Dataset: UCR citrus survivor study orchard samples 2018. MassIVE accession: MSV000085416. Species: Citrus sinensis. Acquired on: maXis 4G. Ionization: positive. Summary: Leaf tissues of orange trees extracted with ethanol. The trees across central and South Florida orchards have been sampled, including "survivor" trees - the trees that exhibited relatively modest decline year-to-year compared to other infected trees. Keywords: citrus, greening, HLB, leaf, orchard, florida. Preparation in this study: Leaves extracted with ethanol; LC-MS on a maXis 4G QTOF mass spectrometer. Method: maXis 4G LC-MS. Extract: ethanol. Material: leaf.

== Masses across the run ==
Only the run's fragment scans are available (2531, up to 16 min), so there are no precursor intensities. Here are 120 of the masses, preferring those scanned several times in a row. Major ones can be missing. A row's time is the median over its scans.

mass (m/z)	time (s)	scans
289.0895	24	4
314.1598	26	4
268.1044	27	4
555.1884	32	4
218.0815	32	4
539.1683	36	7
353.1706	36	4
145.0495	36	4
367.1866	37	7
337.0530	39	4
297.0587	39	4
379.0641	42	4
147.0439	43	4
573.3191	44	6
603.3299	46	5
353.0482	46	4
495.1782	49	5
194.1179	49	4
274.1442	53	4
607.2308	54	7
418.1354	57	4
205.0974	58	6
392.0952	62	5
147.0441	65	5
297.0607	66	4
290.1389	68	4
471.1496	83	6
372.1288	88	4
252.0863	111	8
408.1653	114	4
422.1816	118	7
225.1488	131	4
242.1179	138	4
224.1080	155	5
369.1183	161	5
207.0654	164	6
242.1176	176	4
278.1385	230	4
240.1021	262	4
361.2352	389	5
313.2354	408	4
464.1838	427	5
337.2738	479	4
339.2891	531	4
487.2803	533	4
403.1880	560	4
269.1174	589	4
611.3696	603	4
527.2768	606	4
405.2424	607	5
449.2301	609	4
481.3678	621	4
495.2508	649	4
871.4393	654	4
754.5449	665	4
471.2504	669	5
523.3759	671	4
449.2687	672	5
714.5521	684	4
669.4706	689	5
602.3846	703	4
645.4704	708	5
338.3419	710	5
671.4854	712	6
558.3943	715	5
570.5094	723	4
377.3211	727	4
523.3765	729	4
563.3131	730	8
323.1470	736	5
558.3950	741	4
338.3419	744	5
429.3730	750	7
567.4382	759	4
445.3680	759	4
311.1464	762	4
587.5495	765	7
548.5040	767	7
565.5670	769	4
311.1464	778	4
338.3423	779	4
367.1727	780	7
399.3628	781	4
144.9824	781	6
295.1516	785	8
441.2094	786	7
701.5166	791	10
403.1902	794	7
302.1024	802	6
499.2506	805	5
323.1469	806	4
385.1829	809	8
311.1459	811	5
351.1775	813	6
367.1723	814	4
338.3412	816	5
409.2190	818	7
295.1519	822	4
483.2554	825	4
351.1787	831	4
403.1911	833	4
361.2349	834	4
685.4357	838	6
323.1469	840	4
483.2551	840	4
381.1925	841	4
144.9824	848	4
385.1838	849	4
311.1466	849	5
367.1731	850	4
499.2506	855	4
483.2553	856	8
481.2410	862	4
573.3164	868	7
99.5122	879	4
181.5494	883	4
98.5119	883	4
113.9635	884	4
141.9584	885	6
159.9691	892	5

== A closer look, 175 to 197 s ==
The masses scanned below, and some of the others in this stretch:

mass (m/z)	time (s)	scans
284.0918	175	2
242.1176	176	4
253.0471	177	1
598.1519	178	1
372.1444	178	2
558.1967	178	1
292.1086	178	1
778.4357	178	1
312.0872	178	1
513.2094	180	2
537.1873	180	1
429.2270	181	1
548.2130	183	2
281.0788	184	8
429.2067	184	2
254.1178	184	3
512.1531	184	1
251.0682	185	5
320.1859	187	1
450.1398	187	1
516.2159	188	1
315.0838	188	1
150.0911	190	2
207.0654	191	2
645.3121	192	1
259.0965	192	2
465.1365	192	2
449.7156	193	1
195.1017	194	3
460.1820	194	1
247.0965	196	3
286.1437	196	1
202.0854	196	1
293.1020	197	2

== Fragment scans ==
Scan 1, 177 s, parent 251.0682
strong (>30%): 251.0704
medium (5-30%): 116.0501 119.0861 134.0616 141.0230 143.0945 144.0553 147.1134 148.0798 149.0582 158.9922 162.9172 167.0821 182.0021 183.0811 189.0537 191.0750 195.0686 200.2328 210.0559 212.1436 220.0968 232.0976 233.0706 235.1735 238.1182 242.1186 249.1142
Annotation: Low-mass fragments fit 144.0553 C8H6N3+, 116.0501 C8H6N+. No formula scored well. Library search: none.

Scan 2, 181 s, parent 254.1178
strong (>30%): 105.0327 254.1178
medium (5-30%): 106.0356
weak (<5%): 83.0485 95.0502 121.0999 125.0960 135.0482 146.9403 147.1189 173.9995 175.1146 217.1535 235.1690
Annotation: Composition C16H16NO2+; not identified further. A better scan would help confirm this. Confidence 0.96.
Fragment ions:
105.0327 C7H5O+
254.1178 C16H16NO2+ precursor

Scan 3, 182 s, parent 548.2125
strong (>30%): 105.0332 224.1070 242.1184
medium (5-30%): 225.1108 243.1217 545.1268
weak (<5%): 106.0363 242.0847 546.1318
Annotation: Tentative composition C27H34NO11+. Another ion of the same compound would help confirm this. Confidence 0.73.
Fragment ions:
105.0332 C7H5O+
224.1070 C15H14NO+
242.1184 C15H16NO2+

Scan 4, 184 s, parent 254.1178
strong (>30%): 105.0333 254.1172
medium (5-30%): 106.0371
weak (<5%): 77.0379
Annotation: Composition C16H16NO2+; not identified further. Confidence 0.98.
Fragment ions:
77.0379 C6H5+
105.0333 C7H5O+
254.1172 C16H16NO2+ precursor

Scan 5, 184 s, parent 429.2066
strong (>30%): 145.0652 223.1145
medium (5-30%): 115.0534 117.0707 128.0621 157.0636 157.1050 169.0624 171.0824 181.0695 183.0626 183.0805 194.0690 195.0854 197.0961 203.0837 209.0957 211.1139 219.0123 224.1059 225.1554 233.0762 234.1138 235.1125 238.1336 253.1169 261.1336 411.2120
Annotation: Low-mass fragments fit 117.0707 C9H9+. No formula scored well. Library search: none.

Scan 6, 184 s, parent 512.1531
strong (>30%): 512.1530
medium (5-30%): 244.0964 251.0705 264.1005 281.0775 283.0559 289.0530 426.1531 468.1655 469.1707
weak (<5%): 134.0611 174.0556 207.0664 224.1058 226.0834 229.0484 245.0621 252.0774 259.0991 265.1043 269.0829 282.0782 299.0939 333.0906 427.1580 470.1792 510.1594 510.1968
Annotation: C24H27NNaO10+; most likely C24H27NO10 as [M+Na]+. No structure assigned. Confidence 0.78.
Fragment ions:
174.0556 C10H8NO2+
207.0664 C11H11O4+
226.0834 C12H13NNaO2+
244.0964 C14H14NO3+
245.0621 C8H14NaO7+
251.0705 C16H11O3+
252.0774 C17H11NNa+
259.0991 C18H13NO+•
265.1043 C12H18NaO5+
269.0829 C19H11NO+•
281.0775 C15H14NaO4+
283.0559 C14H12NaO5+
289.0530 C9H14NaO9+
426.1531 C21H25NNaO7+
468.1655 C23H27NNaO8+
512.1530 C24H27NNaO10+ precursor

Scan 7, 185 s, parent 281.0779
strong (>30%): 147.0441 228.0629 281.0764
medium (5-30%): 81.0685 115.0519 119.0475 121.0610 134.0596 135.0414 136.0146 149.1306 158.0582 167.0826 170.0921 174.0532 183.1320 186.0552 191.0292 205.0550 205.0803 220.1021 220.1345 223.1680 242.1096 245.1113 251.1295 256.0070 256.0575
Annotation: Tentative composition C15H14NaO4+. A better scan would help confirm this.

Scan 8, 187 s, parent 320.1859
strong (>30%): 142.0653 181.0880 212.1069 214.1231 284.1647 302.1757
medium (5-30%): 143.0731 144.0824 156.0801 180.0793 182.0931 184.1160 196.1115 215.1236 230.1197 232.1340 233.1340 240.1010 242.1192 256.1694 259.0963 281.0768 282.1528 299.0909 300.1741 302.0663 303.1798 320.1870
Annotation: C18H26NO4+; most likely C18H25NO4 as [M+H]+. No structure assigned. Confidence 0.97. Likely class: Indoles and derivatives.
Fragment ions:
142.0653 C10H8N+
156.0801 C11H10N+
180.0793 C10H12O3+•
214.1231 C14H16NO+
232.1340 C14H18NO2+
240.1010 C15H14NO2+
256.1694 C17H22NO+
284.1647 C18H22NO2+
302.1757 C18H24NO3+
320.1870 C18H26NO4+ precursor

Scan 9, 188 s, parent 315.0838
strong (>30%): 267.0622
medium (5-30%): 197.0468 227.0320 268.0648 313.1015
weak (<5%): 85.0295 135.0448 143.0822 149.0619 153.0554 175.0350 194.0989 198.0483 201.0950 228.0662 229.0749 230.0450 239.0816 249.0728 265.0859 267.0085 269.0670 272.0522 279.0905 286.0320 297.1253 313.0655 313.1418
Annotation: Tentative composition C15H16NaO6+. Confidence 0.70.
Fragment ions:
227.0320 C11H8NaO4+
267.0622 C14H12NaO4+

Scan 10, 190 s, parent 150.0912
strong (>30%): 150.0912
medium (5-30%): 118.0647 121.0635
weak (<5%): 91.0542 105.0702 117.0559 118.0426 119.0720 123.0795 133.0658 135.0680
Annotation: Composition C9H12NO+; not identified further. Confidence 1.00.
Fragment ions:
91.0542 C7H7+
118.0647 C8H8N+
119.0720 C8H9N+•
123.0795 C8H11O+
133.0658 C9H9O+
135.0680 C8H9NO+•
150.0912 C9H12NO+ precursor

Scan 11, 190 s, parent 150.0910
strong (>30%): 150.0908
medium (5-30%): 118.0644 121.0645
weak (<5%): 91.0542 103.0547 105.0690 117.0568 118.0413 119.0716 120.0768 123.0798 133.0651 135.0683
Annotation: Composition C9H12NO+; not identified further. Confidence 1.00.
Fragment ions:
91.0542 C7H7+
103.0547 C8H7+
105.0690 C8H9+
118.0644 C8H8N+
121.0645 C8H9O+
123.0798 C8H11O+
133.0651 C9H9O+
135.0683 C8H9NO+•
150.0908 C9H12NO+ precursor

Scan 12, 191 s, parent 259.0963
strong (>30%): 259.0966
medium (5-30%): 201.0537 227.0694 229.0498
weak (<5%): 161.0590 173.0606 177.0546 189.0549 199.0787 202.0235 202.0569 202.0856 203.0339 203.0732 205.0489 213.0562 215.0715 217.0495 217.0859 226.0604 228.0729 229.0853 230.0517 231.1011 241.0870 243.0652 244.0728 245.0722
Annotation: Composition C15H15O4+; not identified further. Confidence 1.00.
Fragment ions:
173.0606 C11H9O2+
177.0546 C10H9O3+
189.0549 C11H9O3+
201.0537 C12H9O3+
203.0339 C11H7O4+
205.0489 C11H9O4+
215.0715 C13H11O3+
217.0495 C12H9O4+
217.0859 C13H13O3+
227.0694 C14H11O3+
229.0498 C13H9O4+
229.0853 C14H13O3+
241.0870 C15H13O3+
243.0652 C14H11O4+
244.0728 C14H12O4+•
259.0966 C15H15O4+ precursor

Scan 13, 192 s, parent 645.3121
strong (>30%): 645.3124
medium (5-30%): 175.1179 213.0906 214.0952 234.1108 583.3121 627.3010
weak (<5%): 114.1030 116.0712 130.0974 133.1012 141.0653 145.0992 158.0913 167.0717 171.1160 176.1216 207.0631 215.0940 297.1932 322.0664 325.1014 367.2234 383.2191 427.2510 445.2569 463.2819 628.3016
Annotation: Precursor loses H2O to 627.3010. Low-mass fragments fit 141.0653 C6H9N2O2+, 133.1012 C10H13+, 116.0712 C5H10NO2+. Tentative formulas, best first: C32H45N4O10+ 0.13; C30H46N4NaO10+ 0.11. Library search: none.

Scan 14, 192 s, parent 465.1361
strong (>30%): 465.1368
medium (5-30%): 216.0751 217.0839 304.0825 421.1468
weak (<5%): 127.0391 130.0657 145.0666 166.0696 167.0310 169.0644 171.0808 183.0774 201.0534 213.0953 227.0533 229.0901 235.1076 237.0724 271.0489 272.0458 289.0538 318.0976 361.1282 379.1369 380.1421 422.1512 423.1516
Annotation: Tentative composition C20H26NaO11+. Confidence 0.61.
Fragment ions:
127.0391 C6H7O3+
167.0310 C6H8NaO4+
169.0644 C12H9O+
171.0808 C12H11O+
183.0774 C11H12NaO+
216.0751 C11H13NaO3+•
217.0839 C11H14NaO3+
227.0533 C8H12NaO6+
237.0724 C10H14NaO5+
361.1282 C19H21O7+
379.1369 C17H24NaO8+
421.1468 C19H26NaO9+
465.1368 C20H26NaO11+ precursor

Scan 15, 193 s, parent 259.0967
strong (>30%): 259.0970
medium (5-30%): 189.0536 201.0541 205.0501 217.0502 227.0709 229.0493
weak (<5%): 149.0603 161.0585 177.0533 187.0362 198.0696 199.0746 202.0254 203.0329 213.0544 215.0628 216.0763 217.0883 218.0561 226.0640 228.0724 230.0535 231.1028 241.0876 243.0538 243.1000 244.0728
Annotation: C15H15O4+; most likely C15H14O4 as [M+H]+. No structure assigned. Confidence 0.89. Likely class: Coumarins and derivatives.
Candidates for C15H14O4 [M+H]+, with the chance of each:
Xanthoxyletin, COc1c2c(cc3oc(=O)ccc13)OC(C)(C)C=C2 (0.24)
5-Methoxyseselin, COc1cc2c(c3oc(=O)ccc13)C=CC(C)(C)O2 (0.07)
something else (0.69)
Fragment ions:
189.0536 C11H9O3+
199.0746 C13H11O2+
201.0541 C12H9O3+
203.0329 C11H7O4+
205.0501 C11H9O4+
213.0544 C13H9O3+
217.0502 C12H9O4+
227.0709 C14H11O3+
229.0493 C13H9O4+
244.0728 C14H12O4+•
259.0970 C15H15O4+ precursor

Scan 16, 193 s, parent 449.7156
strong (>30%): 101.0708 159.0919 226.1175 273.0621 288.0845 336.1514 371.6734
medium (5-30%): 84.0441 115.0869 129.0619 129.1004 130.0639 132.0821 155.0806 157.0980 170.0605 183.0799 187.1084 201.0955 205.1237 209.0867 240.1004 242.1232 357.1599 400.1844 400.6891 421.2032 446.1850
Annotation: Low-mass fragments fit 115.0869 C5H11N2O+, 101.0708 C4H9N2O+, 84.0441 C4H6NO+. Commonly read as 84.0441 (glutamate or glutamine fragment), though other structures fit. No formula scored well. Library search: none.

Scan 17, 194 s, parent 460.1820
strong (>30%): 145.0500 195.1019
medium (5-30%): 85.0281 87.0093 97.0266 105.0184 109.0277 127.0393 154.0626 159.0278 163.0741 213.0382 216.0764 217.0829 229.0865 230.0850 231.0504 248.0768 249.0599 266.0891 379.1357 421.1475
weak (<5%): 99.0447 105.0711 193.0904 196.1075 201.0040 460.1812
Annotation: C20H30NO11+; most likely C20H26O11 as [M+NH4]+. No structure assigned. Confidence 0.89.
Fragment ions:
85.0281 C4H5O2+
105.0184 C3H5O4+
109.0277 C6H5O2+
127.0393 C6H7O3+
145.0500 C6H9O4+
159.0278 C6H7O5+
195.1019 C11H15O3+
213.0382 C9H9O6+
229.0865 C14H13O3+
231.0504 C9H11O7+
248.0768 C9H14NO7+
249.0599 C9H13O8+
460.1812 C20H30NO11+ precursor

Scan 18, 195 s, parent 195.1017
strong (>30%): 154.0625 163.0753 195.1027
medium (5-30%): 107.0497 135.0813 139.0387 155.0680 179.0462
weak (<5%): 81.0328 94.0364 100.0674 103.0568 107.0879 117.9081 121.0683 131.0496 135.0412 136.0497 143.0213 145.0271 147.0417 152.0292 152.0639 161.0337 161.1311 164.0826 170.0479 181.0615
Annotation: [M+H]+ of C11H14O3; best candidate, uncertain: Methoxyeugenol, C=CCc1cc(OC)c(O)c(OC)c1. Confidence 0.54.
Candidates for C11H14O3 [M+H]+, with the chance of each:
Methoxyeugenol, C=CCc1cc(OC)c(O)c(OC)c1 (0.54)
something else (0.46)
Fragment ions:
107.0497 C7H7O+
135.0813 C9H11O+
139.0387 C7H7O3+
154.0625 C8H10O3+•
163.0753 C10H11O2+
195.1027 C11H15O3+ precursor

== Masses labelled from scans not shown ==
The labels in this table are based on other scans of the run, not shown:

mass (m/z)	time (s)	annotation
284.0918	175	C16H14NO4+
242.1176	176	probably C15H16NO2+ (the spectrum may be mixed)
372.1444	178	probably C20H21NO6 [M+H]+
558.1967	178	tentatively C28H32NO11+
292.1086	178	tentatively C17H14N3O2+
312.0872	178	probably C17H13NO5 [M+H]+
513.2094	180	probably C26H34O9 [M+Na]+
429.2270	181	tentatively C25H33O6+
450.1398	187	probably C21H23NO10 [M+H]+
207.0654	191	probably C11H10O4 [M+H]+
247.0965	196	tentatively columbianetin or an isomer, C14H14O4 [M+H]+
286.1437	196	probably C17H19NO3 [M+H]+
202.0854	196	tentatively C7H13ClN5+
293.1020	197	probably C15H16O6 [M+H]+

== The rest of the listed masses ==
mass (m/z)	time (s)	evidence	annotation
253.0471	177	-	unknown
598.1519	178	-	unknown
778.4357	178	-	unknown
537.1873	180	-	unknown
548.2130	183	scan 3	tentatively C27H34NO11+
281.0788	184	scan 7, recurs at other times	tentatively C15H14NaO4+ (perhaps background, or a peak's tail)
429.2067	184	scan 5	unknown
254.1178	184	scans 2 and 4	probably C16H16NO2+
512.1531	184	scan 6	probably C24H27NO10 [M+Na]+
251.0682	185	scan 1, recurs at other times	unknown (perhaps background, or a peak's tail)
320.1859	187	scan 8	probably C18H25NO4 [M+H]+
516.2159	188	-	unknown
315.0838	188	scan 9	tentatively C15H16NaO6+
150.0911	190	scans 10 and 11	C9H12NO+
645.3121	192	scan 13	unknown
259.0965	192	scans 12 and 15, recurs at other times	probably C15H14O4 [M+H]+ (perhaps background, or a peak's tail)
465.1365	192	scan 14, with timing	probably [M+Na]+ of the molecule that gives 460.1820 (C20H26O11)
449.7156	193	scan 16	unknown
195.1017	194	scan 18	tentatively Methoxyeugenol, C11H14O3 [M+H]+
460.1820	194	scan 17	probably C20H26O11 [M+NH4]+

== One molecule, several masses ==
- At 194 s, 2 masses probably come from one molecule, C20H26O11: 460.1820 [M+NH4]+ and 465.1365 [M+Na]+.